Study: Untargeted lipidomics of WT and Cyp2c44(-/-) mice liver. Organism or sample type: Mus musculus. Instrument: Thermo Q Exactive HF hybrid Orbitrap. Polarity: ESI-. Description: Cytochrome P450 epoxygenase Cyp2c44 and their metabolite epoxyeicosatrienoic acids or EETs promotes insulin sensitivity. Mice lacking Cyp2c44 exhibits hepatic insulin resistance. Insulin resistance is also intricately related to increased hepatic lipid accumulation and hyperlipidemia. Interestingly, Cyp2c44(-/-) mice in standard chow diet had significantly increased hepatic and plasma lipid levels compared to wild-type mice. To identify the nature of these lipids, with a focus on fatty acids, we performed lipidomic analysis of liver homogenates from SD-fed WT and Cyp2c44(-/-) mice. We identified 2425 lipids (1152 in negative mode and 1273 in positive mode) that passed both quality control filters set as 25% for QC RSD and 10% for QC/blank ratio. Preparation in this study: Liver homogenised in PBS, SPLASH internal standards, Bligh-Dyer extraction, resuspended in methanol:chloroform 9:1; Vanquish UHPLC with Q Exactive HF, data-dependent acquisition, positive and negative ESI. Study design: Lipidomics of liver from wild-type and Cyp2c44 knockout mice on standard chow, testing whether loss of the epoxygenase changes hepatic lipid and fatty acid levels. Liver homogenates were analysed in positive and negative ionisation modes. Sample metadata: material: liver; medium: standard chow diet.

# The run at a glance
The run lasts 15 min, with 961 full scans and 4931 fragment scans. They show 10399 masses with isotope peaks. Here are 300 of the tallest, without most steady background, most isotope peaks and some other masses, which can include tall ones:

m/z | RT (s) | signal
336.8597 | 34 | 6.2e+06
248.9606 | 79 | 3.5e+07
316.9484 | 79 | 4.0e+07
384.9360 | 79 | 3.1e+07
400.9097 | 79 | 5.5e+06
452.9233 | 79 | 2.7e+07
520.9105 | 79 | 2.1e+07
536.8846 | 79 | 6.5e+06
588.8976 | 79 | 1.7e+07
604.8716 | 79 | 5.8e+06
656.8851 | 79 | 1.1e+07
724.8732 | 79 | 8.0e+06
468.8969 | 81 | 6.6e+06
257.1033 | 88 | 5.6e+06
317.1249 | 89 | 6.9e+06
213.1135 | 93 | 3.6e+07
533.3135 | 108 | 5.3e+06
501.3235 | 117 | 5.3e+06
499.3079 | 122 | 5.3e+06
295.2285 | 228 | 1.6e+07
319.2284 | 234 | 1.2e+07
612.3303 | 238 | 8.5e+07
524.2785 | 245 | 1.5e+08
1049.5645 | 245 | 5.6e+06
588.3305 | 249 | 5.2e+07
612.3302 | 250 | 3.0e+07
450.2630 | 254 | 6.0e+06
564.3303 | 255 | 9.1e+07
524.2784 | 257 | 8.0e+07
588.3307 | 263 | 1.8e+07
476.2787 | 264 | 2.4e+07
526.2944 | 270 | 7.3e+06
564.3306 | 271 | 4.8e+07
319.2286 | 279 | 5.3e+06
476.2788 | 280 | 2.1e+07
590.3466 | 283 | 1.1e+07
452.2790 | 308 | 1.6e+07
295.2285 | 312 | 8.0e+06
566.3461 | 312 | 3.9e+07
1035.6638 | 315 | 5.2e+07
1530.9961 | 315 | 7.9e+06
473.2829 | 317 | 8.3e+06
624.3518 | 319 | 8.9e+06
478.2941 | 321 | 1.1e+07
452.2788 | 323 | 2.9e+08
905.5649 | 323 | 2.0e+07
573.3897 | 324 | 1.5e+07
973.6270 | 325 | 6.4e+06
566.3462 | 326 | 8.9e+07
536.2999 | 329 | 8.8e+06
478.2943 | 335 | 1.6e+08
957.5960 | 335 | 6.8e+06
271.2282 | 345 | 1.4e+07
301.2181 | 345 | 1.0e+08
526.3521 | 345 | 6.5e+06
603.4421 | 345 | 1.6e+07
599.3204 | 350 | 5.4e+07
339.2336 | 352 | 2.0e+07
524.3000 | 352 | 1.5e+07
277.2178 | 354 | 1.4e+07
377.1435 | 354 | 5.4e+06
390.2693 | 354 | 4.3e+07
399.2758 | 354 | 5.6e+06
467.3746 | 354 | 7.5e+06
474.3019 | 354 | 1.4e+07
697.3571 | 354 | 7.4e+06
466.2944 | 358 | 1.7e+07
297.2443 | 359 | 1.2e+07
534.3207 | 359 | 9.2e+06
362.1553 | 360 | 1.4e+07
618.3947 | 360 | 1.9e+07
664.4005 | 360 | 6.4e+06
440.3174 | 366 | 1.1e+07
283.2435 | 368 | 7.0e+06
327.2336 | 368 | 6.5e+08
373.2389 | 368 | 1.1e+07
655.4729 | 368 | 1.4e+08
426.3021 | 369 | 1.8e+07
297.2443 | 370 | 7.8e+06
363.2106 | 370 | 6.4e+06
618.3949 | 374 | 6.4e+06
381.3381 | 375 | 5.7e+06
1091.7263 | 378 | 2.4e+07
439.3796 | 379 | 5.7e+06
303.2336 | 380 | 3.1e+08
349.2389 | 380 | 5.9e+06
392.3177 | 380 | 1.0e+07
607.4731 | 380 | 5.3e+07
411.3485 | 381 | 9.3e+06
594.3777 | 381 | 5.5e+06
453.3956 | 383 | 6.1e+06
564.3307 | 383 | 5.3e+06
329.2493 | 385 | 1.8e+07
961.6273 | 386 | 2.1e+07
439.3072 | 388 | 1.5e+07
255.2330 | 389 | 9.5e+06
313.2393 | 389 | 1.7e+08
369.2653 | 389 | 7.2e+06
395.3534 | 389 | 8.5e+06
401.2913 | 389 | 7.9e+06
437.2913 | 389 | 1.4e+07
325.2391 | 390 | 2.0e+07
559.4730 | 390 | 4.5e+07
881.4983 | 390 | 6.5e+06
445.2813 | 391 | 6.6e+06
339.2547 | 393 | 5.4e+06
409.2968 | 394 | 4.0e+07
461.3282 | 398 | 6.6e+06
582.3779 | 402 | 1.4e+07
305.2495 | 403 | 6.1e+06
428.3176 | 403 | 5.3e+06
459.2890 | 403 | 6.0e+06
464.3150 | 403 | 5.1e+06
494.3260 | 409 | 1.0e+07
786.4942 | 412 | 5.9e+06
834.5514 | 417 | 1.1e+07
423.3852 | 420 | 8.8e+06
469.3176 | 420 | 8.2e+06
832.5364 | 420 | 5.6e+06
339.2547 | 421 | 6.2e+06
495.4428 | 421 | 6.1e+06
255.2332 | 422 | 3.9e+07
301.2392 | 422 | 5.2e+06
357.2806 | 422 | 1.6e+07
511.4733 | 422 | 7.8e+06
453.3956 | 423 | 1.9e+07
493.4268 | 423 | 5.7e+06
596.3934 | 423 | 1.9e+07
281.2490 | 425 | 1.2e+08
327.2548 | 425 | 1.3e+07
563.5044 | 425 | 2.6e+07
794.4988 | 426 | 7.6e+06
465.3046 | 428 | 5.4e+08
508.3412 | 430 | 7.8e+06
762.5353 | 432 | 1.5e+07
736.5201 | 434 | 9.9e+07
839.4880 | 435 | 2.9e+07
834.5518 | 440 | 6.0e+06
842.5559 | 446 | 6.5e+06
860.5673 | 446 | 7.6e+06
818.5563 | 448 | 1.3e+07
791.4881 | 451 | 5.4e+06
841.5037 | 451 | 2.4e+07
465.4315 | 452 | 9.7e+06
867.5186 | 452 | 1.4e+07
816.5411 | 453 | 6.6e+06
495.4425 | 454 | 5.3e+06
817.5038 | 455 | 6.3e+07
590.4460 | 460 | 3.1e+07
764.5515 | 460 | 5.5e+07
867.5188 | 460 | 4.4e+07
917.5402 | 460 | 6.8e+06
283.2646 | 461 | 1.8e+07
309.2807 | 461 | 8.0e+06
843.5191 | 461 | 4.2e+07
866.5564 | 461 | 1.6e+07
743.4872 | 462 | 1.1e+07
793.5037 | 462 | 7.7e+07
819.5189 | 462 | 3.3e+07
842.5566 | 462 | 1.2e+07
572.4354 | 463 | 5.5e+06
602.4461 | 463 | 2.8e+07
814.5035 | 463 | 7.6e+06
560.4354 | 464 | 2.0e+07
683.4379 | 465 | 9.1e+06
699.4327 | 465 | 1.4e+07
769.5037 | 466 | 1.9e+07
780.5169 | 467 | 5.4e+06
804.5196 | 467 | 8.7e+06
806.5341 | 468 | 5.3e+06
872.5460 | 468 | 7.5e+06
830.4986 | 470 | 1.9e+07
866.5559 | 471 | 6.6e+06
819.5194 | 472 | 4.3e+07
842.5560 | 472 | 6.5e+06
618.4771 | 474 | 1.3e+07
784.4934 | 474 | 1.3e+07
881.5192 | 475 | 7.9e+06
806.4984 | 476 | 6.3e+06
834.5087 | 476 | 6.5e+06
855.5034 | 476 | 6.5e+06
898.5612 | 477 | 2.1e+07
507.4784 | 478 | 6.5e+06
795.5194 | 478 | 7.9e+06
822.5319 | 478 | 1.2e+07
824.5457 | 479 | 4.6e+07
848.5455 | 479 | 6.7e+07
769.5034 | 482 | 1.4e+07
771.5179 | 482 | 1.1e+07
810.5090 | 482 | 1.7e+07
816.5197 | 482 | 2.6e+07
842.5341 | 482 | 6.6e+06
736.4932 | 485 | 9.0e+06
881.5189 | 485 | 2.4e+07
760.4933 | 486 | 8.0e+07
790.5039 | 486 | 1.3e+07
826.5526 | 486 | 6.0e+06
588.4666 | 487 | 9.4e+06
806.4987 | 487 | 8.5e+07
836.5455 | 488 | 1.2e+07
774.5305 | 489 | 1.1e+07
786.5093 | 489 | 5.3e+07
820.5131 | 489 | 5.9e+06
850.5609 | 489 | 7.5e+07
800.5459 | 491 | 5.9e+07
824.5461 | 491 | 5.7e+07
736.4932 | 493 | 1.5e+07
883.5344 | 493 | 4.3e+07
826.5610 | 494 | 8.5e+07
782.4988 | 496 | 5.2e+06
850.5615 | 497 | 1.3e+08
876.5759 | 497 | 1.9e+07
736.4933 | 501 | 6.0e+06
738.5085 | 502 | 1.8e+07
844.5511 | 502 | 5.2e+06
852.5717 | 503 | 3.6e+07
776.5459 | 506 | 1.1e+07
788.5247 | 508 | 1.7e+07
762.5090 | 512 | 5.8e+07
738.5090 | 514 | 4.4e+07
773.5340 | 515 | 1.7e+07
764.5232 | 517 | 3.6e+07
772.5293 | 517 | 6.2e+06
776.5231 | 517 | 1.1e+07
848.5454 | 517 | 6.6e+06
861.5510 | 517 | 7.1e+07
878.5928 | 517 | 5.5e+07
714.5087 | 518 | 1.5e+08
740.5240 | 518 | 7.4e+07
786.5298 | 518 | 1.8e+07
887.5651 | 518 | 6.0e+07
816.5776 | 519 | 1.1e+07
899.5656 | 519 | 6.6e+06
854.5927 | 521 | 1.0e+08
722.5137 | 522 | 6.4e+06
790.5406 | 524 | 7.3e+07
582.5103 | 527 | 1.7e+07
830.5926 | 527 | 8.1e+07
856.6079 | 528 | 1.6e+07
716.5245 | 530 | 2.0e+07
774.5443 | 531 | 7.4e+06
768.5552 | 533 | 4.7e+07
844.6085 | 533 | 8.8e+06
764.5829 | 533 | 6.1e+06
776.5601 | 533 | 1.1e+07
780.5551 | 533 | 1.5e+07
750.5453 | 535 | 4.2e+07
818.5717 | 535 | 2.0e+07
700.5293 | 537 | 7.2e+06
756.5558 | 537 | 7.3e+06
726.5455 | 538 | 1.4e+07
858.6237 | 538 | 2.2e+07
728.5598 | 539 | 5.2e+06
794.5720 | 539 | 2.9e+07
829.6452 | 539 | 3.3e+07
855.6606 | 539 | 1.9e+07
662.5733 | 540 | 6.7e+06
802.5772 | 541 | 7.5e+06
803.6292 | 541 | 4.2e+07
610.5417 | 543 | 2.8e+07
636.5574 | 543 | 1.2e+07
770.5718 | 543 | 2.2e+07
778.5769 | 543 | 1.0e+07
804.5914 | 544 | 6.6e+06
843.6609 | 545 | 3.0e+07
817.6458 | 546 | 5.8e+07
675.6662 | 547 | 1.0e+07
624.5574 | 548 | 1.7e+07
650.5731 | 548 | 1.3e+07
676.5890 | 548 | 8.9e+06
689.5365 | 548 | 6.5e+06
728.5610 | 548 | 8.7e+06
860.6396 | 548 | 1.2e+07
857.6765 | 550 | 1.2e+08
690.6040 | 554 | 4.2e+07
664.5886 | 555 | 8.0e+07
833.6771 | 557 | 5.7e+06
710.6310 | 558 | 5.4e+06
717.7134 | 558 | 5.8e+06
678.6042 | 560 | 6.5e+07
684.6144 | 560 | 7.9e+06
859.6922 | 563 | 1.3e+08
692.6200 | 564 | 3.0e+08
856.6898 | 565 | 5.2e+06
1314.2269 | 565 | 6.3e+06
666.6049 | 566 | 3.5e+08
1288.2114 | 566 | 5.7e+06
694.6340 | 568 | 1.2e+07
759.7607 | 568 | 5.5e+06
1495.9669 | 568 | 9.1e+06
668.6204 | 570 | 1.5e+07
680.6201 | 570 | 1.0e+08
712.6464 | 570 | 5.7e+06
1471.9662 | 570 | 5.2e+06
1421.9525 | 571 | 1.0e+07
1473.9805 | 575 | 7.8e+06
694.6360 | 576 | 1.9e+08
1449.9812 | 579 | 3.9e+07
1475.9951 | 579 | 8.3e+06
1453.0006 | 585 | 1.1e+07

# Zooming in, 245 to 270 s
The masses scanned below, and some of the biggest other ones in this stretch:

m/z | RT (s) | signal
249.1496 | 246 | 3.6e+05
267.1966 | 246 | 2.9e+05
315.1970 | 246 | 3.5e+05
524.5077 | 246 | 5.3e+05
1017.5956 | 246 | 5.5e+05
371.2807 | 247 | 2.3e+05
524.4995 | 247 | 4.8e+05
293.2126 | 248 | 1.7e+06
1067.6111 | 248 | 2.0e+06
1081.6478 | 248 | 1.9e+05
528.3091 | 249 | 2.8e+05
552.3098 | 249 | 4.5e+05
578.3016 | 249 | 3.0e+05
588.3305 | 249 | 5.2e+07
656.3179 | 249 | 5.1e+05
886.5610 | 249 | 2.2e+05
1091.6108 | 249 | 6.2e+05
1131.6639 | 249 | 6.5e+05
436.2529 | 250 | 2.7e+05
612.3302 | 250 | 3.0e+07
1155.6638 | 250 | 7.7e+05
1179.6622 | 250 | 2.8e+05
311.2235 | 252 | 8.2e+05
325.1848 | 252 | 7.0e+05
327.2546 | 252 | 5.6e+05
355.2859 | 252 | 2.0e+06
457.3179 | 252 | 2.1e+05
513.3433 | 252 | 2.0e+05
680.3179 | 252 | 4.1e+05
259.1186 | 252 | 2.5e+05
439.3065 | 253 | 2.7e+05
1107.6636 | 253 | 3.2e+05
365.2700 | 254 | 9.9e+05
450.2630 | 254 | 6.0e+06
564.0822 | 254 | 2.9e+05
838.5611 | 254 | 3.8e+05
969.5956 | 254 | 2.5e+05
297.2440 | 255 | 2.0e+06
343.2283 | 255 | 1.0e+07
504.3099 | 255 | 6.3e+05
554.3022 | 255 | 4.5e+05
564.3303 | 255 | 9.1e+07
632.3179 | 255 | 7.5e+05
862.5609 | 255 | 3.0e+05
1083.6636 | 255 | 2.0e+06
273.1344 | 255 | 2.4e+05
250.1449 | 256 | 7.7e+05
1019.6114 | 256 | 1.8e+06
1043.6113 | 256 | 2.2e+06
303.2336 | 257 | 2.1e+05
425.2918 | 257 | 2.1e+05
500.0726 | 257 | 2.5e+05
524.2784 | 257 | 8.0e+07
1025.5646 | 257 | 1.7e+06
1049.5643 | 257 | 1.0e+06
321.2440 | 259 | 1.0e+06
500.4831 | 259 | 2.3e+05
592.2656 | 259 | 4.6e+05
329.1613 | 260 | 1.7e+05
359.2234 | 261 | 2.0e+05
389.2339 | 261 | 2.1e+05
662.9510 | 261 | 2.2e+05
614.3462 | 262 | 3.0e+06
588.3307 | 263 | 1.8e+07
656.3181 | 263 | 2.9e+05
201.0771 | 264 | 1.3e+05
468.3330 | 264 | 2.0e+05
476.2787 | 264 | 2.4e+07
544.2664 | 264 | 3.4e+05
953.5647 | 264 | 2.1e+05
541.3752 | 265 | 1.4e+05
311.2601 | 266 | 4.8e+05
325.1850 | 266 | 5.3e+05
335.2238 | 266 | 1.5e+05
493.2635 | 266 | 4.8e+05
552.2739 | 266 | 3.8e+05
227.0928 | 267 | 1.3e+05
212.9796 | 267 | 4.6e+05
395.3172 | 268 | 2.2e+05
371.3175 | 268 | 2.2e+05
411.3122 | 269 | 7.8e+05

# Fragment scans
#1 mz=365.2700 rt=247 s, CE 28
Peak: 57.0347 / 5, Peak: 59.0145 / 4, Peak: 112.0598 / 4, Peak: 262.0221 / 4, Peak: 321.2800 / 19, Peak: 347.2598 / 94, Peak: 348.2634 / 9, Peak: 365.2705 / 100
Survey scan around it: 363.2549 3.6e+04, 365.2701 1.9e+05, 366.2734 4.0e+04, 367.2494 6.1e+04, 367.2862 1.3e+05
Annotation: Composition C22H37O4-; not identified further. Confidence 1.00.
Peak assignments: 57.0347 C3H5O-; 59.0145 C2H3O2-; 321.2800 C21H37O2-; 347.2598 C22H35O3-; 365.2705 precursor

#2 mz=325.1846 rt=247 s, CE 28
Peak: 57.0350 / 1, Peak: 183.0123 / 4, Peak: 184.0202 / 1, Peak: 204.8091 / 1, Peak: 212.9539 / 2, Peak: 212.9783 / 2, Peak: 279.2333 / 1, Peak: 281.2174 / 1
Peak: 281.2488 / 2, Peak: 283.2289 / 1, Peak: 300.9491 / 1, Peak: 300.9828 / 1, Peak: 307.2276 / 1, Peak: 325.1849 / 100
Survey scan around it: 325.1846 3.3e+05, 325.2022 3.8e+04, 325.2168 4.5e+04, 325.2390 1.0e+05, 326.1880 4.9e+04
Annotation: Ion formula probably C18H29O3S-. A better scan would help confirm this.

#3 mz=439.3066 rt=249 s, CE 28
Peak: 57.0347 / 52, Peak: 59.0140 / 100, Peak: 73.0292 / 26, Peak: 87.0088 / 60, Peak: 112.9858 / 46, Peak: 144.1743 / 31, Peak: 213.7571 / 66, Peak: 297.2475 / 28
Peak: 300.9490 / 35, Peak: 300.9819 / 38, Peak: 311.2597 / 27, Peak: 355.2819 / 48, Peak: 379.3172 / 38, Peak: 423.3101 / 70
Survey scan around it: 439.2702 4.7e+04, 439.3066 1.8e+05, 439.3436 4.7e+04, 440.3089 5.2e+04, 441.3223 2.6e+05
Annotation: Ion formula probably C25H43O6-.

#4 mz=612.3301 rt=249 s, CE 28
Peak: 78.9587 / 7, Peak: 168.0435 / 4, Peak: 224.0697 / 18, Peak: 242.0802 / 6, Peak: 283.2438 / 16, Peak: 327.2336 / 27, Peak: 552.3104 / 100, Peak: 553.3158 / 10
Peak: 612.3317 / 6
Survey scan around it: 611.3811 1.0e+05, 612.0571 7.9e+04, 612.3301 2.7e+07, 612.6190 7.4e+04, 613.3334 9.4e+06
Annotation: lysophosphatidylcholine; LPC 22:6; C30H50NO7P; [M+HCOO]-.
Peak assignments: 78.9587 O3P-; 168.0435 C4H11NO4P-; 224.0697 C7H15NO5P-; 242.0802 C7H17NO6P-; 283.2438 C21H31-; 327.2336 C22H31O2-; 552.3104 C29H47NO7P-; 612.3317 precursor

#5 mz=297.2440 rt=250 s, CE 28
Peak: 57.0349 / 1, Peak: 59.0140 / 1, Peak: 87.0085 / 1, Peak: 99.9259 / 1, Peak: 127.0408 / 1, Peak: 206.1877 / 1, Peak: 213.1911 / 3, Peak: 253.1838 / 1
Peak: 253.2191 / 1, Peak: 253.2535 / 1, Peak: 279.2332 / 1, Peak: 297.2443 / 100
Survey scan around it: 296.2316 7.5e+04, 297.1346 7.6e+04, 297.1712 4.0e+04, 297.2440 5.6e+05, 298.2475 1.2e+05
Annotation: Composition C18H33O3-; not identified further.

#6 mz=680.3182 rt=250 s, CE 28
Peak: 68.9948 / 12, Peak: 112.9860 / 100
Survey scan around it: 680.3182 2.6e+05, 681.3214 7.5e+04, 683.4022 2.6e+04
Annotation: Appears at about the same time as scan 4, and together they fit one molecule, C30H50NO7P, as [M+HCOO]- there and [M+HCOO+HCOONa]- here. That would make the ion C32H52NNaO11P-.
Peak assignments: 112.9860 C2H2NaO4-

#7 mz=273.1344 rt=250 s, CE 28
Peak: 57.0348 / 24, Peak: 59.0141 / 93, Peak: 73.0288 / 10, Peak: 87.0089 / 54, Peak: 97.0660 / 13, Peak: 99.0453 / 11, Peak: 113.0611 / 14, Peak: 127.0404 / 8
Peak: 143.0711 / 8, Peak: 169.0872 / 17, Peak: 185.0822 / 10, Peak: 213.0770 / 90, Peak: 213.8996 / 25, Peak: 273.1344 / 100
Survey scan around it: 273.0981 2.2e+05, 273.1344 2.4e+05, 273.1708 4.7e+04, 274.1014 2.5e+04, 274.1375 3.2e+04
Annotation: Composition C13H21O6-; not identified further. Confidence 1.00.
Peak assignments: 57.0348 C3H5O-; 59.0141 C2H3O2-; 73.0288 C3H5O2-; 87.0089 C3H3O3-; 97.0660 C6H9O-; 99.0453 C5H7O2-; 113.0611 C6H9O2-; 127.0404 C6H7O3-; 143.0711 C7H11O3-; 169.0872 C9H13O3-; 185.0822 C9H13O4-; 213.0770 C10H13O5-; 273.1344 precursor

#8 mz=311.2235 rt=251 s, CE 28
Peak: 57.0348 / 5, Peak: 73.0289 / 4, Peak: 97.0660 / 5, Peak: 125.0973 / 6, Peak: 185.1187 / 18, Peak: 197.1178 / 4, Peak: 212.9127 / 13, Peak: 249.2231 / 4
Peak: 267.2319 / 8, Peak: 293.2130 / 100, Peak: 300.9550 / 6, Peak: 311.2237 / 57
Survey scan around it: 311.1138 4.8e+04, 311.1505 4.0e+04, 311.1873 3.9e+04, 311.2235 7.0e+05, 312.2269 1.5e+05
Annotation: C18H31O4-; most likely C18H32O4 as [M-H]-. No structure assigned. Confidence 0.96. Class: Fatty Acyls.
Peak assignments: 57.0348 C3H5O-; 73.0289 C3H5O2-; 97.0660 C6H9O-; 125.0973 C8H13O-; 185.1187 C10H17O3-; 197.1178 C11H17O3-; 249.2231 C17H29O-; 293.2130 C18H29O3-; 311.2237 precursor

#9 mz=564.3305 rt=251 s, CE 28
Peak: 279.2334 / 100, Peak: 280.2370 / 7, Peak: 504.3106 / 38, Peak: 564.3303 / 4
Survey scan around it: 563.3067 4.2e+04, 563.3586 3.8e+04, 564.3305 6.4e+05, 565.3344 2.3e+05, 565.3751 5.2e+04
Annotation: Lipid: LPC 18:2 (C26H50NO7P, [M+HCOO]-).
Peak assignments: 279.2334 C18H31O2-; 504.3106 C25H47NO7P-; 564.3303 precursor

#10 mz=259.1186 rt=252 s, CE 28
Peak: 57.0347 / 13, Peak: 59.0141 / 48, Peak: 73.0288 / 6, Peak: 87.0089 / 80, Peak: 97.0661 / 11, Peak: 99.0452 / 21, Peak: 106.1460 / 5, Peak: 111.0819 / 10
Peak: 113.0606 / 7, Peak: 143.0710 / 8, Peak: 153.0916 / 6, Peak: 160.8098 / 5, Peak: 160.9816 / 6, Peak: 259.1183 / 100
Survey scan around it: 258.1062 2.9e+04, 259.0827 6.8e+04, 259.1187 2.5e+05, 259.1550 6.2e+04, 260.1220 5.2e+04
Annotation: Composition C12H19O6-; not identified further. Confidence 1.00.
Peak assignments: 57.0347 C3H5O-; 59.0141 C2H3O2-; 73.0288 C3H5O2-; 87.0089 C3H3O3-; 97.0661 C6H9O-; 99.0452 C5H7O2-; 111.0819 C7H11O-; 113.0606 C6H9O2-; 143.0710 C7H11O3-; 153.0916 C9H13O2-; 259.1183 precursor

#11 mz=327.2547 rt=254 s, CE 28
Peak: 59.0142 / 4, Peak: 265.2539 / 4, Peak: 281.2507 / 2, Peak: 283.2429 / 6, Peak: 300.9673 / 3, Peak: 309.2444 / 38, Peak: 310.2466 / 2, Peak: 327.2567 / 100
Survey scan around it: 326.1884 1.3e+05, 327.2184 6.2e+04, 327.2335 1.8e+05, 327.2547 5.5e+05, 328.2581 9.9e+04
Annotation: Tentative formulas, best first: C19H35O4-, score 0.94. If C19H35O4-: assigned product ions: 309.2444 C19H33O3-, 265.2539 C18H33O-, 59.0142 C2H3O2-. Mass differences fit H2O to 309.2444.

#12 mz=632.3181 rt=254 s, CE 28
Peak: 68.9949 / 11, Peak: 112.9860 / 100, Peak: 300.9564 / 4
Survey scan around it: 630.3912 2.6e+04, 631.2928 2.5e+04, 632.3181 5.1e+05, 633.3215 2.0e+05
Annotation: Comes out with scan 9, and together they fit one molecule, C26H50NO7P, as [M+HCOO]- there and [M+HCOO+HCOONa]- here. The ion is then C28H52NNaO11P-.
Peak assignments: 68.9949 CH2NaO2-; 112.9860 C2H2NaO4-

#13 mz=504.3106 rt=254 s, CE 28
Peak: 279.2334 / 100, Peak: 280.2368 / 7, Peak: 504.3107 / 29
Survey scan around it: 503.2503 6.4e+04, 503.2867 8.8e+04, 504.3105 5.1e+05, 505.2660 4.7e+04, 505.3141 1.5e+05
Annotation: Elutes with scan 9, which has this ion among its fragments, so it may be a piece formed before the scan. From this scan alone: C25H47NO7P-; most likely C25H48NO7P as [M-H]-. No structure assigned. Confidence 0.99.
Peak assignments: 279.2334 C18H31O2-; 504.3107 precursor
Structure candidates for C25H48NO7P [M-H]-, most likely first: CCCCCC=CCC=CCCCCCCCC(=O)OCC(O)COP(=O)(O)OCCN(C)C (in silico) 0.13; CCCCCC=CCC=CCCCCCCCC(=O)OC(CO)COP(=O)(O)OCCN(C)C 0.13; none of these 0.74

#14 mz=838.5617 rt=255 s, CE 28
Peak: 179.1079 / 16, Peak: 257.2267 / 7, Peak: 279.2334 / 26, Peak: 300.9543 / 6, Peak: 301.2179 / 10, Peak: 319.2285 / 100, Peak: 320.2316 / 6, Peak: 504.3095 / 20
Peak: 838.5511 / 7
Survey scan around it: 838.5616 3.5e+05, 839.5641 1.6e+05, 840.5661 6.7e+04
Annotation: A weak lead: PC 38:5;O2, C46H82NO10P, [M-H]-. Confidence 0.69.
Peak assignments: 179.1079 C11H15O2-; 279.2334 C18H31O2-; 301.2179 C20H29O2-; 319.2285 C20H31O3-; 504.3095 C25H47NO7P-

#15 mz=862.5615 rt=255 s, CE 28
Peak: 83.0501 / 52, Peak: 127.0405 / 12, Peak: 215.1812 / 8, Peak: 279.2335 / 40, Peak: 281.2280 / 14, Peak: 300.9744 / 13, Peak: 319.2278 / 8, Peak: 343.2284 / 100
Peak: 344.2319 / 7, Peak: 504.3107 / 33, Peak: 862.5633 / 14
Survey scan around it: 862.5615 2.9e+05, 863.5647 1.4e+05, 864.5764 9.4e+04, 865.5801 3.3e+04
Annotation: Ion formula probably C48H81NO10P-. Confidence 0.64.
Peak assignments: 83.0501 C5H7O-; 127.0405 C6H7O3-; 215.1812 C16H23-; 279.2335 C18H31O2-; 281.2280 C21H29-; 319.2278 C20H31O3-; 343.2284 C22H31O3-; 504.3107 C25H47NO7P-; 862.5633 precursor

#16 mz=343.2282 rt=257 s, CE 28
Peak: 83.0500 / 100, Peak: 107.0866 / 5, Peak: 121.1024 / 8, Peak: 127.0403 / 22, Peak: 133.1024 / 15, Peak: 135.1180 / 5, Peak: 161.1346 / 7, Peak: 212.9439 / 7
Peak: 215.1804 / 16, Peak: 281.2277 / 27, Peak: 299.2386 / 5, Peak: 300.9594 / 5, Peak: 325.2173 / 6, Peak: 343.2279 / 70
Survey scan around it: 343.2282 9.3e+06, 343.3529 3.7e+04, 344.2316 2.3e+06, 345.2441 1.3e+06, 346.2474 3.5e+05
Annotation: Composition C22H31O3-; not identified further. Confidence 1.00.
Peak assignments: 83.0500 C5H7O-; 107.0866 C8H11-; 121.1024 C9H13-; 127.0403 C6H7O3-; 133.1024 C10H13-; 135.1180 C10H15-; 161.1346 C12H17-; 215.1804 C16H23-; 281.2277 C21H29-; 299.2386 C21H31O-; 325.2173 C22H29O2-; 343.2279 precursor

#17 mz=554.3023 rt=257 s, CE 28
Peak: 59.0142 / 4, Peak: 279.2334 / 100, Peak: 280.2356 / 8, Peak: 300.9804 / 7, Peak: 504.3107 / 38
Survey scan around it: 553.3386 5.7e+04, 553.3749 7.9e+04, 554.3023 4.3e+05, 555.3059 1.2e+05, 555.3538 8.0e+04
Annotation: Elutes with scan 9, and together they fit one molecule, C26H50NO7P, as [M+HCOO]- there and [M+Cl]- here. A weak lead: LPC 18:2, C26H50NO7P, [M+Cl]-. Confidence 0.70.
Peak assignments: 59.0142 C2H3O2-; 279.2334 C18H31O2-

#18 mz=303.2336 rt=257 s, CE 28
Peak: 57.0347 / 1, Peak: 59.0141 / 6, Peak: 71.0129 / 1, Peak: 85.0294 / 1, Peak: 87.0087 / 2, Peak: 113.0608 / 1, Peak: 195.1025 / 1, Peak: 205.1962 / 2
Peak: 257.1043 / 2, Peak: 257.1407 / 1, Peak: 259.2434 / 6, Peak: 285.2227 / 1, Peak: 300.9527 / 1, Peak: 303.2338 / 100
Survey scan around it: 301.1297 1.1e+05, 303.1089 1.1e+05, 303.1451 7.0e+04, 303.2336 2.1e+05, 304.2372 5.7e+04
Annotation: C20H31O2-; most likely C20H32O2 as [M-H]-. No structure assigned. Confidence 0.85.
Peak assignments: 57.0347 C3H5O-; 59.0141 C2H3O2-; 85.0294 C4H5O2-; 113.0608 C6H9O2-; 205.1962 C15H25-; 259.2434 C19H31-; 285.2227 C20H29O-; 303.2338 precursor

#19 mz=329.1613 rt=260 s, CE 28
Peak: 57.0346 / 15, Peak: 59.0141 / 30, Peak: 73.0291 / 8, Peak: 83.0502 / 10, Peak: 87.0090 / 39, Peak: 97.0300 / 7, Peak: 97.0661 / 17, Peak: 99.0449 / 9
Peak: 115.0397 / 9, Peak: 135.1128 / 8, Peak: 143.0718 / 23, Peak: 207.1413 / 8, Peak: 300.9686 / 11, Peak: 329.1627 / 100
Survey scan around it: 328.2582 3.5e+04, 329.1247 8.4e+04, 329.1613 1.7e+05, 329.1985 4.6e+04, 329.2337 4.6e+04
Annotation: Ion formula probably C16H25O7-. Confidence 0.74. The spectrum may be mixed.
Peak assignments: 57.0346 C3H5O-; 59.0141 C2H3O2-; 73.0291 C3H5O2-; 83.0502 C5H7O-; 87.0090 C3H3O3-; 97.0300 C5H5O2-; 97.0661 C6H9O-; 99.0449 C5H7O2-; 115.0397 C5H7O3-; 143.0718 C7H11O3-; 329.1627 precursor

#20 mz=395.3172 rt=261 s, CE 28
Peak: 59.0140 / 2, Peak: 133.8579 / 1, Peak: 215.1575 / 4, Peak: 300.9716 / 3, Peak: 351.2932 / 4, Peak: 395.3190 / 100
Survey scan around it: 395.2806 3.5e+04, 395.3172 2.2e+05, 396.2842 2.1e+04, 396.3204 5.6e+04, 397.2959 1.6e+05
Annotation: Ion formula probably C24H43O4-. A better scan would help confirm this.

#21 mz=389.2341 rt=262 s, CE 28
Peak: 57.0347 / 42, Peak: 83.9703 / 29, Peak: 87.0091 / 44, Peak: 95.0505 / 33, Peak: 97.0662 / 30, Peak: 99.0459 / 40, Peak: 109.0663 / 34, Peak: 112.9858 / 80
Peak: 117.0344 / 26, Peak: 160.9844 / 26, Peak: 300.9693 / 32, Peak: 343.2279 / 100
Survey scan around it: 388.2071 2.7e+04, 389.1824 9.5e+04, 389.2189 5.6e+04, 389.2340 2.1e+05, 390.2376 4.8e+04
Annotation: Composition C23H33O5-; not identified further. Confidence 0.97.
Peak assignments: 57.0347 C3H5O-; 87.0091 C3H3O3-; 95.0505 C6H7O-; 97.0662 C6H9O-; 99.0459 C5H7O2-; 109.0663 C7H9O-; 117.0344 C8H5O-; 343.2279 C22H31O3-

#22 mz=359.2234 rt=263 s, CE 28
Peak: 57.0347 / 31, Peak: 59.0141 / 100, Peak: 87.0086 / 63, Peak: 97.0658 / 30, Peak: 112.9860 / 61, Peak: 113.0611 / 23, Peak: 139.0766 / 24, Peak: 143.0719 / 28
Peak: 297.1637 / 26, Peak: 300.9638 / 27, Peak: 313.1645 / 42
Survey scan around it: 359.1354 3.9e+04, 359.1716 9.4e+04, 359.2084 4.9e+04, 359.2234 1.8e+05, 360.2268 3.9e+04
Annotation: Composition C22H31O4-; not identified further. A better scan would help confirm this. Confidence 0.92. The spectrum may be mixed.
Peak assignments: 57.0347 C3H5O-; 59.0141 C2H3O2-; 87.0086 C3H3O3-; 97.0658 C6H9O-; 113.0611 C6H9O2-; 139.0766 C8H11O2-; 143.0719 C7H11O3-

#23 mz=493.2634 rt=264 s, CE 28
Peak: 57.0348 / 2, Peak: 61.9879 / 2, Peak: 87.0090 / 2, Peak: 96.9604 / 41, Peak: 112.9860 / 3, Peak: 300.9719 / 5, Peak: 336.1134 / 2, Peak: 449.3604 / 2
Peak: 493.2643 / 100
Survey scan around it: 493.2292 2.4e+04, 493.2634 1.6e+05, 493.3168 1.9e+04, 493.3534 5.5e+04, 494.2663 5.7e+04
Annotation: Ion formula probably C27H41O6S-. Confidence 0.82. Class: Steroids and steroid derivatives.
Peak assignments: 57.0348 C3H5O-; 87.0090 C3H3O3-; 96.9604 HO4S-; 493.2643 precursor

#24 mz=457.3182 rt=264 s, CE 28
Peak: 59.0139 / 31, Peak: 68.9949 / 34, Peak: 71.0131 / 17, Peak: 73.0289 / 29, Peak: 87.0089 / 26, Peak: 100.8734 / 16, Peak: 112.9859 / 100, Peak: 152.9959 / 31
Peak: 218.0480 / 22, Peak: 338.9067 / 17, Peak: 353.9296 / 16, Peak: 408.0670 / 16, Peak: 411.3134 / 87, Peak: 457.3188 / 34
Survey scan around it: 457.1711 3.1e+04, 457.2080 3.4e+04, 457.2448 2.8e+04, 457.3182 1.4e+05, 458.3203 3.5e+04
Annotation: Ion formula probably C25H45O7-. The spectrum may be mixed.

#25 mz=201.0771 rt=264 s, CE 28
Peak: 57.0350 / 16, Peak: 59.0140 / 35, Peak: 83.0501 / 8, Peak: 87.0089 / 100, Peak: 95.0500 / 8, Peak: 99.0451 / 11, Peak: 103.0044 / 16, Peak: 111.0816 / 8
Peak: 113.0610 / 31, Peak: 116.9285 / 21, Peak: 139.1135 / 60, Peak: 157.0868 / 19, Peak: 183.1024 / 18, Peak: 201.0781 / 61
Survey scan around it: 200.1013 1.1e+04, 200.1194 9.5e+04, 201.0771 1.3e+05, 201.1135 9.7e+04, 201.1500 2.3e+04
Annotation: Ion formula probably C9H13O5-. A better scan would help confirm this. Confidence 0.83.
Peak assignments: 57.0350 C3H5O-; 59.0140 C2H3O2-; 83.0501 C5H7O-; 87.0089 C3H3O3-; 95.0500 C6H7O-; 99.0451 C5H7O2-; 103.0044 C3H3O4-; 111.0816 C7H11O-; 113.0610 C6H9O2-; 157.0868 C8H13O3-; 201.0781 precursor

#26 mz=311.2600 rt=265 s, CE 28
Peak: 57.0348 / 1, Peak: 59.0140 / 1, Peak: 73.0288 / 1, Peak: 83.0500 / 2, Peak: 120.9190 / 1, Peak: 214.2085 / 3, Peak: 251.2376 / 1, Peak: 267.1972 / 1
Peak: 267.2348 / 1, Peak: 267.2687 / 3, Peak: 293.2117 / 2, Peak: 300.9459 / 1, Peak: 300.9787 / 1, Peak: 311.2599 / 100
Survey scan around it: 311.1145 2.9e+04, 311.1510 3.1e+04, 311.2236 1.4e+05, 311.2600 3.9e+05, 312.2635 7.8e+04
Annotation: Ion formula probably C19H35O3-. A better scan would help confirm this. Confidence 0.89.
Peak assignments: 57.0348 C3H5O-; 59.0140 C2H3O2-; 73.0288 C3H5O2-; 83.0500 C5H7O-; 251.2376 C17H31O-; 267.1972 C16H27O3-; 267.2687 C18H35O-; 311.2599 precursor

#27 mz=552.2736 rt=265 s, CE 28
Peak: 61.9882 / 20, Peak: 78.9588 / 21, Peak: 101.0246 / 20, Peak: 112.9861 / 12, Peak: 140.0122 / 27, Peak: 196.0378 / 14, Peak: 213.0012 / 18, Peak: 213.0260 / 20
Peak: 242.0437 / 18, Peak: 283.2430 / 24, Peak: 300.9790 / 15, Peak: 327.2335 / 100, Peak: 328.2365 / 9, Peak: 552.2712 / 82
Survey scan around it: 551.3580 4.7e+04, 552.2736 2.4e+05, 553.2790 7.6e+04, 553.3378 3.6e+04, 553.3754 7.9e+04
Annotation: By mass alone: 101.0246 C4H5O3-.

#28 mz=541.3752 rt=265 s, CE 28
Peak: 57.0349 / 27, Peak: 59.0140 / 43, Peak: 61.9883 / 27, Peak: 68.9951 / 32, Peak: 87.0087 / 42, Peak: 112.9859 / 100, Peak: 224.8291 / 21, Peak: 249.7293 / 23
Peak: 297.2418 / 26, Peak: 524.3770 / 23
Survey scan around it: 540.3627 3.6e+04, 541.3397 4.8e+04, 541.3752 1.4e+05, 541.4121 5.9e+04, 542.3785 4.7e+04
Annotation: Ion formula probably C30H53O8-. This ion alone may not settle the call. The spectrum may be mixed.

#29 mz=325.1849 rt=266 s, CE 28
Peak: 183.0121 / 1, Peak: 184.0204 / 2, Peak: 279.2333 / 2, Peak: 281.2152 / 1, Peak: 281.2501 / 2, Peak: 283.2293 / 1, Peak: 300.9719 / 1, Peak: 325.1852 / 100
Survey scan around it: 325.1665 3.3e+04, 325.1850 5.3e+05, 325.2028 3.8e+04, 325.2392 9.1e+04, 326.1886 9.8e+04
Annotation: Ion formula probably C18H29O3S-. A better scan would help confirm this.

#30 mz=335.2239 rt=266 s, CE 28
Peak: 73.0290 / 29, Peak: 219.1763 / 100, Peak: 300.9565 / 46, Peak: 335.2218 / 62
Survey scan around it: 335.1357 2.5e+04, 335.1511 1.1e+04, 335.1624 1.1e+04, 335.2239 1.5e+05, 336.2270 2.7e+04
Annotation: Ion formula probably C20H31O4-. Confidence 0.89.
Peak assignments: 73.0290 C3H5O2-; 219.1763 C15H23O-; 335.2218 precursor

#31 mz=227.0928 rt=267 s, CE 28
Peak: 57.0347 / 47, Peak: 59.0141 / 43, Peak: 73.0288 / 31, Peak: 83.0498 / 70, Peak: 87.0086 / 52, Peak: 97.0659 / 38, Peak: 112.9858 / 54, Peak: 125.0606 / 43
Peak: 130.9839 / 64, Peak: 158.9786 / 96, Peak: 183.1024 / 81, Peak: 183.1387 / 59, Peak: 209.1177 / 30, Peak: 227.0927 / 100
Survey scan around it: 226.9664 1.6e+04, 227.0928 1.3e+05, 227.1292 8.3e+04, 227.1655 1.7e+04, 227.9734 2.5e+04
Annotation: Ion formula probably C11H15O5-. Confidence 0.51.
Peak assignments: 57.0347 C3H5O-; 59.0141 C2H3O2-; 73.0288 C3H5O2-; 83.0498 C5H7O-; 87.0086 C3H3O3-; 97.0659 C6H9O-; 125.0606 C7H9O2-; 183.1024 C10H15O3-; 227.0927 precursor

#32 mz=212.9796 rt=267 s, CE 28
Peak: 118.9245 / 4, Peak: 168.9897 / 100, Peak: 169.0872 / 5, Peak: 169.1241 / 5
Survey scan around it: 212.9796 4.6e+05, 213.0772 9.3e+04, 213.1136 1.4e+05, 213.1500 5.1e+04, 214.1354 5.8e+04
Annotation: [M-H]- of C4HF7O2; probably PFBA, O=C(O)C(F)(F)C(F)(F)C(F)(F)F or a near isomer. Confidence 0.85.
Peak assignments: 168.9897 C3F7-
Structure candidates for C4HF7O2 [M-H]-, most likely first: PFBA, O=C(O)C(F)(F)C(F)(F)C(F)(F)F 0.49; none of these 0.51

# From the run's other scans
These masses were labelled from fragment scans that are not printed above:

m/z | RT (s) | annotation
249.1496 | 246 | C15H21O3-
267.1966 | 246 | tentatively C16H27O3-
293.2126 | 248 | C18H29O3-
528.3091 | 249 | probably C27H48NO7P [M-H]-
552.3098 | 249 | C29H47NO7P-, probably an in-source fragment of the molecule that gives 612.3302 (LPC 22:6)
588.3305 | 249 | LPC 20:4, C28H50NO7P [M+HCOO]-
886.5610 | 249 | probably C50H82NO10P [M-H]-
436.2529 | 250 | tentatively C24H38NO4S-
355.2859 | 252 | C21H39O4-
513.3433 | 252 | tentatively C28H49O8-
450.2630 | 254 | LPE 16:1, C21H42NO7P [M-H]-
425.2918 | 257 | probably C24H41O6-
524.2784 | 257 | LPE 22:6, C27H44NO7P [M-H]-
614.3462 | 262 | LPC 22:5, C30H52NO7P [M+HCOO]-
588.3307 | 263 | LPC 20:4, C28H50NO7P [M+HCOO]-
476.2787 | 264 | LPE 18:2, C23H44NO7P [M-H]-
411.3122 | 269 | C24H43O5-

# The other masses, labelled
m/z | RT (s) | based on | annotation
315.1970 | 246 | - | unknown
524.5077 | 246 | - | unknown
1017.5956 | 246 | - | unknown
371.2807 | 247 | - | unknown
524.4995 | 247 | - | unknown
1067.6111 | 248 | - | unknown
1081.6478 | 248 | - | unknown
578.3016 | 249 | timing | probably [M+Cl]- of the molecule that gives 588.3305 (LPC 20:4)
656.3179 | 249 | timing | probably [M+HCOO+HCOONa]- of the molecule that gives 588.3305 (LPC 20:4)
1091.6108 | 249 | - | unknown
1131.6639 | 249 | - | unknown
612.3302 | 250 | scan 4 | LPC 22:6, C30H50NO7P [M+HCOO]-
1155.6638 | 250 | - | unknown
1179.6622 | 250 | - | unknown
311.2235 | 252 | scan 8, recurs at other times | probably C18H32O4 [M-H]- (perhaps background, or a peak's tail)
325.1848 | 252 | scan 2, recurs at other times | tentatively C18H29O3S- (perhaps background, or a peak's tail)
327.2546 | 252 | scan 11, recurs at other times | unknown (perhaps background, or a peak's tail)
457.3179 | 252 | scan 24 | tentatively C25H45O7- (the spectrum may be mixed)
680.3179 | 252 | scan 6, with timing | probably [M+HCOO+HCOONa]- of the molecule that gives 612.3302 (LPC 22:6)
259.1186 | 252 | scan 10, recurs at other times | C12H19O6- (perhaps background, or a peak's tail)
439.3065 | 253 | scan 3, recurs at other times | tentatively C25H43O6- (perhaps background, or a peak's tail)
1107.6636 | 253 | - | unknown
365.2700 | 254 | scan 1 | C22H37O4-
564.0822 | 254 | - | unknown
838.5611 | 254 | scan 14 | tentatively PC 38:5;O2, C46H82NO10P [M-H]-
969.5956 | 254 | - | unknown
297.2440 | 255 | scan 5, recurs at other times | probably C18H33O3- (perhaps background, or a peak's tail)
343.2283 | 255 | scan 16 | C22H31O3-
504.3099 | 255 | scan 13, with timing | C25H47NO7P-, probably an in-source fragment of the molecule that gives 564.3303 (LPC 18:2)
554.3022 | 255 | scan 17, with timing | probably [M+Cl]- of the molecule that gives 564.3303 (LPC 18:2)
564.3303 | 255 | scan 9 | LPC 18:2, C26H50NO7P [M+HCOO]-
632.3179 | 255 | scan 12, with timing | probably [M+HCOO+HCOONa]- of the molecule that gives 564.3303 (LPC 18:2)
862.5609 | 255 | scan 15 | tentatively C48H81NO10P-
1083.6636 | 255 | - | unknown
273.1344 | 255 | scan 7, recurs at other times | C13H21O6- (perhaps background, or a peak's tail)
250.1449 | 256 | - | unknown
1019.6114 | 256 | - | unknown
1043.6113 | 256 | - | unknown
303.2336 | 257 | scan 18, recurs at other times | probably C20H32O2 [M-H]- (perhaps background, or a peak's tail)
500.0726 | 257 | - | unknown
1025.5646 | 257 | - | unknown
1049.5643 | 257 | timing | probably [2M-H]- of the molecule that gives 524.2784 (LPE 22:6)
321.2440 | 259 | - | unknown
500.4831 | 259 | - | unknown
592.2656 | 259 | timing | probably [M-H+HCOONa]- of the molecule that gives 524.2784 (LPE 22:6)
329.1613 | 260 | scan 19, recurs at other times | tentatively C16H25O7- (the spectrum may be mixed) (perhaps background, or a peak's tail)
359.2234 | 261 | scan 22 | probably C22H31O4- (the spectrum may be mixed)
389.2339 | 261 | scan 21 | C23H33O5-
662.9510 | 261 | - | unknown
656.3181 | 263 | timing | probably [M+HCOO+HCOONa]- of the molecule that gives 588.3307 (LPC 20:4)
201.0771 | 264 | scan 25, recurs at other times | tentatively C9H13O5- (perhaps background, or a peak's tail)
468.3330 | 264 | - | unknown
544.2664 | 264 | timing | probably [M-H+HCOONa]- of the molecule that gives 476.2787 (LPE 18:2)
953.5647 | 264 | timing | probably [2M-H]- of the molecule that gives 476.2787 (LPE 18:2)
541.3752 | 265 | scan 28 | tentatively C30H53O8- (the spectrum may be mixed)
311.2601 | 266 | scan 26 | tentatively C19H35O3-
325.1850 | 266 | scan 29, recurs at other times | tentatively C18H29O3S- (perhaps background, or a peak's tail)
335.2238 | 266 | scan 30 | tentatively C20H31O4-
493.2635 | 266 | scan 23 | tentatively C27H41O6S-
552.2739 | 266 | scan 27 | unknown
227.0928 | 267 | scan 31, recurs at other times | tentatively C11H15O5- (perhaps background, or a peak's tail)
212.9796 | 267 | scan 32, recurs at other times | likely PFBA or an isomer, C4HF7O2 [M-H]-, usually a lab contaminant (perhaps background, or a peak's tail)
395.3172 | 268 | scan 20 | tentatively C24H43O4-
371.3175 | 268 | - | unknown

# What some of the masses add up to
- At 249 s, 3 masses probably come from one molecule, LPC 20:4 (C28H50NO7P): 588.3305 [M+HCOO]-, 578.3016 [M+Cl]- and 656.3179 [M+HCOO+HCOONa]-.
- At 250 s, 3 masses probably come from one molecule, LPC 22:6 (C30H50NO7P): 612.3302 [M+HCOO]-, 680.3179 [M+HCOO+HCOONa]- and 552.3098 fragment.
- At 255 s, 4 masses probably come from one molecule, LPC 18:2 (C26H50NO7P): 564.3303 [M+HCOO]-, 554.3022 [M+Cl]-, 632.3179 [M+HCOO+HCOONa]- and 504.3099 fragment.
- At 257 s, 3 masses probably come from one molecule, LPE 22:6 (C27H44NO7P): 524.2784 [M-H]-, 592.2656 [M-H+HCOONa]- and 1049.5643 [2M-H]-.
- At 263 s, 2 masses probably come from one molecule, LPC 20:4 (C28H50NO7P): 588.3307 [M+HCOO]- and 656.3181 [M+HCOO+HCOONa]-.
- At 264 s, 3 masses probably come from one molecule, LPE 18:2 (C23H44NO7P): 476.2787 [M-H]-, 544.2664 [M-H+HCOONa]- and 953.5647 [2M-H]-.